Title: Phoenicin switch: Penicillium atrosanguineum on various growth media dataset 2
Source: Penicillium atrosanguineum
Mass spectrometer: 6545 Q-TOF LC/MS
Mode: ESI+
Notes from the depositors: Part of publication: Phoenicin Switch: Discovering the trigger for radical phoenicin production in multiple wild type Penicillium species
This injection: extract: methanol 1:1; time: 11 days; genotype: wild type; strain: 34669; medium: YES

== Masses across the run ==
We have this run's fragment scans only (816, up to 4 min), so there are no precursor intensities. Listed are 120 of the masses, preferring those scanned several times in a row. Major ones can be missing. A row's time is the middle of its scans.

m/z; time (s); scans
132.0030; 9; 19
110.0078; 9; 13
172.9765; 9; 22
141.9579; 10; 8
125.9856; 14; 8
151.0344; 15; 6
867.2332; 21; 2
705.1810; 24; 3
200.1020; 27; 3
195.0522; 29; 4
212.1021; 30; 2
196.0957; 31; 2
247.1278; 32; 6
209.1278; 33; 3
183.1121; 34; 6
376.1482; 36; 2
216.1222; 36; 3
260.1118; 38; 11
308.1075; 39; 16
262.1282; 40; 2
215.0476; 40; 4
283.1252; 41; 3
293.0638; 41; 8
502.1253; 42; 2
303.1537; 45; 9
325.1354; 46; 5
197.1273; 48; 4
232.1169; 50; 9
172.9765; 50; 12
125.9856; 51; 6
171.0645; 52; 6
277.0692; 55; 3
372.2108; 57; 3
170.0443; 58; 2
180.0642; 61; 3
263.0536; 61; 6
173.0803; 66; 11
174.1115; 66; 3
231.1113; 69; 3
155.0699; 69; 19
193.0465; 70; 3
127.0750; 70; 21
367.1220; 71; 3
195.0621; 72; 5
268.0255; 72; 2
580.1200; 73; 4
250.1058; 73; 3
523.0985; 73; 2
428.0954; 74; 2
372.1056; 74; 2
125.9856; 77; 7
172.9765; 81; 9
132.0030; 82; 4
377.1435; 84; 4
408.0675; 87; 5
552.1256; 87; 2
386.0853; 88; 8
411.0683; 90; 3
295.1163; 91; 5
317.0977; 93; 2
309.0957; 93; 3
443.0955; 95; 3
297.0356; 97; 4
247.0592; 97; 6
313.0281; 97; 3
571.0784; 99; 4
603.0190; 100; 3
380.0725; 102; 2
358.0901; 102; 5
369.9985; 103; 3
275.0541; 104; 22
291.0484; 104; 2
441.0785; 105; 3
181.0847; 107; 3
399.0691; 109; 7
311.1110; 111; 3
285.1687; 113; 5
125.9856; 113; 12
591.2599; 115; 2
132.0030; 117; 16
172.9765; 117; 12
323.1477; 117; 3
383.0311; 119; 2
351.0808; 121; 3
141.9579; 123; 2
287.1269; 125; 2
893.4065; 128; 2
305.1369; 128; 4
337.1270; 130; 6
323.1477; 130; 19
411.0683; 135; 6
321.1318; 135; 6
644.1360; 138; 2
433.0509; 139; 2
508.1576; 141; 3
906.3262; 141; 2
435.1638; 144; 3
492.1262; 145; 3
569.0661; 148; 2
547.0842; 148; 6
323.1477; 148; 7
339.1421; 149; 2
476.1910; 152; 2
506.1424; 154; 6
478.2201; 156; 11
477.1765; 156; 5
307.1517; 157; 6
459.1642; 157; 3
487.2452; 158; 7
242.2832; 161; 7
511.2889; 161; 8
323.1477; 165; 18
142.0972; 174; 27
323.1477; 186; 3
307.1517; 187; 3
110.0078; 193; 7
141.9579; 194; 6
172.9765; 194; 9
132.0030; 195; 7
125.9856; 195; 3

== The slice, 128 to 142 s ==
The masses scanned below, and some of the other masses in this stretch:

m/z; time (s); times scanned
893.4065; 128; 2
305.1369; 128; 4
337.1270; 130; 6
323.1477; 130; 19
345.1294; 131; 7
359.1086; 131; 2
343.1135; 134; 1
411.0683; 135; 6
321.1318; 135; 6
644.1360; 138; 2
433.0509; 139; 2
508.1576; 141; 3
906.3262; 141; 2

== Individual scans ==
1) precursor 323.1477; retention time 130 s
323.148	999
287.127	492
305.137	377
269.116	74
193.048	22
C17H23O6+; most likely C17H22O6 as [M+H]+. No structure assigned.
Peak assignments:
  193.048 C10H9O4+
  269.116 C17H17O3+ loss of 3 H2O
  287.127 C17H19O4+ loss of 2 H2O
  305.137 C17H21O5+ loss of H2O
  323.148 C17H23O6+ precursor

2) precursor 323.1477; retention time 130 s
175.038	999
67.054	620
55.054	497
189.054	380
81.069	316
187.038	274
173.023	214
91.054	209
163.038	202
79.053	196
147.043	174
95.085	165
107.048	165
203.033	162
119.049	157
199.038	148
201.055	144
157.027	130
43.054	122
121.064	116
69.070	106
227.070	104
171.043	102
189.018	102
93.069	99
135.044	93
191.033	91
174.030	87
Likely metal adduct ion.

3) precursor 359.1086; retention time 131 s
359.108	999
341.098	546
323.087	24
C17H20NaO7+; most likely C17H20O7 as [M+Na]+. No structure assigned. Another ion of the same compound would help confirm this.
Peak assignments:
  341.098 C17H18NaO6+ loss of H2O
  359.108 C17H20NaO7+ precursor

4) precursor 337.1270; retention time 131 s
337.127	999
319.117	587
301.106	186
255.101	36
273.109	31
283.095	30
Appears at about the same time as scan 3, and the two masses fit one molecule, C17H20O7, as [M+Na]+ there and [M+H]+ here. So this ion is probably C17H21O7+.
Peak assignments:
  255.101 C16H15O3+
  273.109 C16H17O4+ loss of CH2O2 + H2O
  283.095 C17H15O4+ loss of 3 H2O
  301.106 C17H17O5+ loss of 2 H2O
  319.117 C17H19O6+ loss of H2O
  337.127 C17H21O7+ precursor

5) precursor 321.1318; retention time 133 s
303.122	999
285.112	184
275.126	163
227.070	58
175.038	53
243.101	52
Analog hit: Citrinin | CC1=c2c(C)c(O)c(C(=O)O)c(O)c2=COC1C | [M+H]+ | delta +70.0419 | +C4H6O. So [M+H]+ of C17H20O6. The link is tentative.
Peak assignments:
  175.038 C10H7O3+
  275.126 C16H19O4+ loss of CH2O2
  285.112 C17H17O4+ loss of 2 H2O
  303.122 C17H19O5+ loss of H2O

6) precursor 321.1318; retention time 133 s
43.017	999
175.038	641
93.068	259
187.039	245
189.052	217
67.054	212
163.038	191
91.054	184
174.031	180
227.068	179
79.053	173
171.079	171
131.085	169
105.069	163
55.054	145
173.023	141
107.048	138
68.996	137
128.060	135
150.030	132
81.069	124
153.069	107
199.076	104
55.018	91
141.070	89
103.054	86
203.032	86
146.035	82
C17H21O6+; most likely C17H20O6 as [M+H]+. No structure assigned. A better scan would help confirm this.
Structure candidates for C17H20O6 [M+H]+, most likely first:
  0.19 CC(CO)C1CCC2=Cc3c(cc(CC(=O)O)oc3=O)OC2C1
  0.18 mycophenolic acid, COc1c(C)c2c(c(O)c1CC=C(C)CCC(=O)O)C(=O)OC2
  0.06 CC(=CCc1c(O)c2c(c(C)c1CO)COC2=O)CCC(=O)O
  0.57 none of these
Peak assignments:
  43.017 C2H3O+
  55.018 C3H3O+
  55.054 C4H7+
  67.054 C5H7+
  68.996 C3HO2+
  79.053 C6H7+
  81.069 C6H9+
  91.054 C7H7+
  93.068 C7H9+
  103.054 C8H7+
  105.069 C8H9+
  107.048 C7H7O+
  131.085 C10H11+
  141.070 C11H9+
  153.069 C12H9+
  163.038 C9H7O3+
  171.079 C12H11O+
  175.038 C10H7O3+
  187.039 C11H7O3+
  189.052 C11H9O3+
  199.076 C13H11O2+
  203.032 C11H7O4+
  227.068 C14H11O3+

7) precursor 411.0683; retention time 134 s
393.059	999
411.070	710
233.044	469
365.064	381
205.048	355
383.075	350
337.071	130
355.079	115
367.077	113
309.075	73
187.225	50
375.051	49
C21H15O9+; most likely C21H14O9 as [M+H]+. No structure assigned.
Peak assignments:
  205.048 C11H9O4+
  233.044 C12H9O5+
  309.075 C18H13O5+
  337.071 C19H13O6+ loss of C2H2O3
  355.079 C19H15O7+ loss of C2O2
  365.064 C20H13O7+ loss of CH2O2
  367.077 C20H15O7+ loss of CO2
  375.051 C21H11O7+ loss of 2 H2O
  383.075 C20H15O8+ loss of CO
  393.059 C21H13O8+ loss of H2O
  411.070 C21H15O9+ precursor

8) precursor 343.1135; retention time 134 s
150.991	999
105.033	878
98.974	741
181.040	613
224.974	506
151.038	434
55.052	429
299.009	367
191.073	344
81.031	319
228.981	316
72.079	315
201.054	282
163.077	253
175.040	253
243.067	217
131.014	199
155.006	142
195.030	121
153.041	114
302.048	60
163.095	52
Elutes with scan 5, and together they fit one molecule, C17H20O6, as [M+H]+ there and [M+Na]+ here. So this ion is probably C17H20NaO6+.

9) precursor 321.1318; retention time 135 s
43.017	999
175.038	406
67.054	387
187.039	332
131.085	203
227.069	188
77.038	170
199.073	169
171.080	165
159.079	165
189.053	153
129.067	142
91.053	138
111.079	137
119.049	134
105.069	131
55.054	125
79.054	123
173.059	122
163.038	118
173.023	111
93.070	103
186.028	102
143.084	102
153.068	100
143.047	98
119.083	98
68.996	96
C17H21O6+; most likely C17H20O6 as [M+H]+. No structure assigned. A better scan would help confirm this.
Structure candidates for C17H20O6 [M+H]+, most likely first:
  0.17 CC(CO)C1CCC2=Cc3c(cc(CC(=O)O)oc3=O)OC2C1
  0.16 mycophenolic acid, COc1c(C)c2c(c(O)c1CC=C(C)CCC(=O)O)C(=O)OC2
  0.05 CC(=CCc1c(O)c2c(c(C)c1CO)COC2=O)CCC(=O)O
  0.62 none of these
Peak assignments:
  43.017 C2H3O+
  55.054 C4H7+
  67.054 C5H7+
  68.996 C3HO2+
  77.038 C6H5+
  79.054 C6H7+
  91.053 C7H7+
  93.070 C7H9+
  105.069 C8H9+
  111.079 C7H11O+
  119.049 C8H7O+
  131.085 C10H11+
  143.047 C10H7O+
  143.084 C11H11+
  153.068 C12H9+
  159.079 C11H11O+
  163.038 C9H7O3+
  171.080 C12H11O+
  173.059 C11H9O2+
  175.038 C10H7O3+
  187.039 C11H7O3+
  189.053 C11H9O3+
  199.073 C13H11O2+
  227.069 C14H11O3+

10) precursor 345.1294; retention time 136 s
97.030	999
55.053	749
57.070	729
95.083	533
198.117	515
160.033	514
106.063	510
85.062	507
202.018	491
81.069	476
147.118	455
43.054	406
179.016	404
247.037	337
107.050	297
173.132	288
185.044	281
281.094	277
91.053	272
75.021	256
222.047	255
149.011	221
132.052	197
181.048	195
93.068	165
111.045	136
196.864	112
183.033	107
Comes out with scan 1, and together they fit one molecule, C17H22O6, as [M+H]+ there and [M+Na]+ here. That would make the ion C17H22NaO6+.
Peak assignments:
  43.054 C3H7+
  55.053 C4H7+
  57.070 C4H9+
  97.030 C5H5O2+
  107.050 C7H7O+
  111.045 C6H7O2+
  147.118 C11H15+
  173.132 C13H17+

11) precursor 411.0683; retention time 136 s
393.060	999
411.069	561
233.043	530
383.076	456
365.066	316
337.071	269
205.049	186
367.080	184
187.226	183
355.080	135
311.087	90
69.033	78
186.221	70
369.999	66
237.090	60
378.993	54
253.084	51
C21H15O9+; most likely C21H14O9 as [M+H]+. No structure assigned.
Peak assignments:
  69.033 C4H5O+
  205.049 C11H9O4+
  233.043 C12H9O5+
  311.087 C18H15O5+ loss of C3O4
  337.071 C19H13O6+ loss of C2H2O3
  355.080 C19H15O7+ loss of C2O2
  365.066 C20H13O7+ loss of CH2O2
  367.080 C20H15O7+ loss of CO2
  383.076 C20H15O8+ loss of CO
  393.060 C21H13O8+ loss of H2O
  411.069 C21H15O9+ precursor

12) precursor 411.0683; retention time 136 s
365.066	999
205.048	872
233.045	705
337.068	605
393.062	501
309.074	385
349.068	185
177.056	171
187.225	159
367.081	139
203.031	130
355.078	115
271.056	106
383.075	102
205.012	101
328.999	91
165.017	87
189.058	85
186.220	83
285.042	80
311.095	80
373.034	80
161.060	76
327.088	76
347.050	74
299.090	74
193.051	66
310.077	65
C21H15O9+; most likely C21H14O9 as [M+H]+. No structure assigned.
Peak assignments:
  161.060 C10H9O2+
  165.017 C8H5O4+
  177.056 C10H9O3+
  193.051 C10H9O4+
  203.031 C11H7O4+
  205.048 C11H9O4+
  233.045 C12H9O5+
  271.056 C15H11O5+
  285.042 C15H9O6+
  309.074 C18H13O5+
  327.088 C18H15O6+ loss of C3O3
  337.068 C19H13O6+ loss of C2H2O3
  347.050 C20H11O6+ loss of CH2O2 + H2O
  349.068 C20H13O6+ loss of CH2O3
  355.078 C19H15O7+ loss of C2O2
  365.066 C20H13O7+ loss of CH2O2
  367.081 C20H15O7+ loss of CO2
  383.075 C20H15O8+ loss of CO
  393.062 C21H13O8+ loss of H2O

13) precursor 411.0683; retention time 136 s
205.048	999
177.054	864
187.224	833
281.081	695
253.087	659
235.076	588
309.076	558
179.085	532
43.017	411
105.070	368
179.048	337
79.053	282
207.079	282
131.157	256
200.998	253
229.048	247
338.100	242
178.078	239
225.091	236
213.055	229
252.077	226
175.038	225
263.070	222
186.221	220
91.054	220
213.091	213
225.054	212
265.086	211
Tentative composition C22H16FO5S+.
Structure candidates for C22H15FO5S [M+H]+, most likely first:
  0.20 Cc1ccccc1C=C1Oc2cc(OS(=O)(=O)c3ccc(F)cc3)ccc2C1=O
  0.16 Cc1ccc(C=C2Oc3cc(OS(=O)(=O)c4ccc(F)cc4)ccc3C2=O)cc1
  0.11 Cc1cccc(C=C2Oc3cc(OS(=O)(=O)c4ccc(F)cc4)ccc3C2=O)c1
  0.53 none of these
Peak assignments:
  43.017 C2H3O+

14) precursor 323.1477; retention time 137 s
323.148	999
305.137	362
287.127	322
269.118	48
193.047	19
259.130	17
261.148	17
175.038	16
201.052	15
C17H23O6+; most likely C17H22O6 as [M+H]+. No structure assigned.
Peak assignments:
  175.038 C10H7O3+
  193.047 C10H9O4+
  259.130 C16H19O3+ loss of CH2O2 + H2O
  261.148 C16H21O3+ loss of CH2O3
  269.118 C17H17O3+ loss of 3 H2O
  287.127 C17H19O4+ loss of 2 H2O
  305.137 C17H21O5+ loss of H2O
  323.148 C17H23O6+ precursor

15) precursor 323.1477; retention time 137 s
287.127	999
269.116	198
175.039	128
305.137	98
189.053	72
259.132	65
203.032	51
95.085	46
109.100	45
Tentative composition C17H23O6+. A better scan would help confirm this.
Peak assignments:
  95.085 C7H11+
  109.100 C8H13+
  175.039 C10H7O3+
  189.053 C11H9O3+
  259.132 C16H19O3+ loss of CH2O2 + H2O
  269.116 C17H17O3+ loss of 3 H2O
  287.127 C17H19O4+ loss of 2 H2O
  305.137 C17H21O5+ loss of H2O

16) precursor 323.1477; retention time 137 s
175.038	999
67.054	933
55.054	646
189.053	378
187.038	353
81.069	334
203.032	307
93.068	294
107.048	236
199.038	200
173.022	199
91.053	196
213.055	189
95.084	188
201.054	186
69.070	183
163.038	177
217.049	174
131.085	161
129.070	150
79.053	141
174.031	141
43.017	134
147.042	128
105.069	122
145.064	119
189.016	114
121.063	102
Likely metal adduct ion.

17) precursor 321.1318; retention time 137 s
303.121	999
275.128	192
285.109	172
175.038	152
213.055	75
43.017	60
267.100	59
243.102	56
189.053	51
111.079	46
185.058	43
C17H21O6+; most likely C17H20O6 as [M+H]+. No structure assigned. A better scan would help confirm this.
Peak assignments:
  43.017 C2H3O+
  111.079 C7H11O+
  175.038 C10H7O3+
  185.058 C12H9O2+
  189.053 C11H9O3+
  243.102 C15H15O3+ loss of C2H6O3
  267.100 C17H15O3+ loss of 3 H2O
  275.128 C16H19O4+ loss of CH2O2
  285.109 C17H17O4+ loss of 2 H2O
  303.121 C17H19O5+ loss of H2O

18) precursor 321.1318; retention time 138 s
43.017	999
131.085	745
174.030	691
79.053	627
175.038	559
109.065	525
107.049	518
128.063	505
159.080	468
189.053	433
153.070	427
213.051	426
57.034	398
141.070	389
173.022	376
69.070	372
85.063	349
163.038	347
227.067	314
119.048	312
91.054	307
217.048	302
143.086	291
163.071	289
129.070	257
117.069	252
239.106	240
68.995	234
C17H21O6+; most likely C17H20O6 as [M+H]+. No structure assigned.
Peak assignments:
  43.017 C2H3O+
  57.034 C3H5O+
  68.995 C3HO2+
  69.070 C5H9+
  79.053 C6H7+
  85.063 C5H9O+
  91.054 C7H7+
  107.049 C7H7O+
  109.065 C7H9O+
  117.069 C9H9+
  119.048 C8H7O+
  129.070 C10H9+
  131.085 C10H11+
  141.070 C11H9+
  143.086 C11H11+
  153.070 C12H9+
  159.080 C11H11O+
  163.038 C9H7O3+
  175.038 C10H7O3+
  189.053 C11H9O3+
  217.048 C12H9O4+
  239.106 C16H15O2+

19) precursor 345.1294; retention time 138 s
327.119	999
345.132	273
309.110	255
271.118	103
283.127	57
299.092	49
Comes out with scan 1, and the two masses fit one molecule, C17H22O6, as [M+H]+ there and [M+Na]+ here. So this ion is probably C17H22NaO6+.
Peak assignments:
  271.118 C13H19O6+ loss of C4H3Na
  283.127 C16H20NaO3+ loss of CH2O3
  327.119 C17H20NaO5+ loss of H2O
  345.132 C17H22NaO6+ precursor

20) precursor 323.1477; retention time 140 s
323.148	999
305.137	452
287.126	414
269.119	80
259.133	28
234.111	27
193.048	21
C17H23O6+; most likely C17H22O6 as [M+H]+. No structure assigned.
Peak assignments:
  193.048 C10H9O4+
  259.133 C16H19O3+ loss of CH2O2 + H2O
  269.119 C17H17O3+ loss of 3 H2O
  287.126 C17H19O4+ loss of 2 H2O
  305.137 C17H21O5+ loss of H2O
  323.148 C17H23O6+ precursor

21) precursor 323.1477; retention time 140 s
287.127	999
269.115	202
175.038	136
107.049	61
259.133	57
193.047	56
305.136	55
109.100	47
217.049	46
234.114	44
C17H23O6+; most likely C17H22O6 as [M+H]+. No structure assigned. A better scan would help confirm this.
Peak assignments:
  107.049 C7H7O+
  109.100 C8H13+
  175.038 C10H7O3+
  259.133 C16H19O3+ loss of CH2O2 + H2O
  269.115 C17H17O3+ loss of 3 H2O
  287.127 C17H19O4+ loss of 2 H2O
  305.136 C17H21O5+ loss of H2O

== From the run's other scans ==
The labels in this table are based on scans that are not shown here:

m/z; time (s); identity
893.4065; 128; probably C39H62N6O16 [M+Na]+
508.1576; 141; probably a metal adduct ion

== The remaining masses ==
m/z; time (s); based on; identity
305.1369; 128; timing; probably [M+H-H2O]+ of the molecule that gives 323.1477 (C17H22O6)
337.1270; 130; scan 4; probably C17H20O7 [M+H]+
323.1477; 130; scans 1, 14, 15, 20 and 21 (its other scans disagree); probably C17H22O6 [M+H]+
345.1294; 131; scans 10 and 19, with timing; probably [M+Na]+ of the molecule that gives 323.1477 (C17H22O6)
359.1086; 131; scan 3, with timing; probably [M+Na]+ of the molecule that gives 337.1270 (C17H20O7)
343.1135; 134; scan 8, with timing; probably [M+Na]+ of the molecule that gives 321.1318 (C17H20O6)
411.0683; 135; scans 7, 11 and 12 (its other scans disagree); probably C21H14O9 [M+H]+
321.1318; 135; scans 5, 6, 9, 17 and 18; probably C17H20O6 [M+H]+
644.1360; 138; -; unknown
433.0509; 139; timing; probably [M+Na]+ of the molecule that gives 411.0683 (C21H14O9)
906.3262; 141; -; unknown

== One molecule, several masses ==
- At 130 s, 2 masses probably come from one molecule, C17H20O7: 337.1270 [M+H]+ and 359.1086 [M+Na]+.
- At 130 s, 3 masses probably come from one molecule, C17H22O6: 323.1477 [M+H]+, 345.1294 [M+Na]+ and 305.1369 [M+H-H2O]+.
- At 135 s, 2 masses probably come from one molecule, C21H14O9: 411.0683 [M+H]+ and 433.0509 [M+Na]+.
- At 135 s, 2 masses probably come from one molecule, C17H20O6: 321.1318 [M+H]+ and 343.1135 [M+Na]+.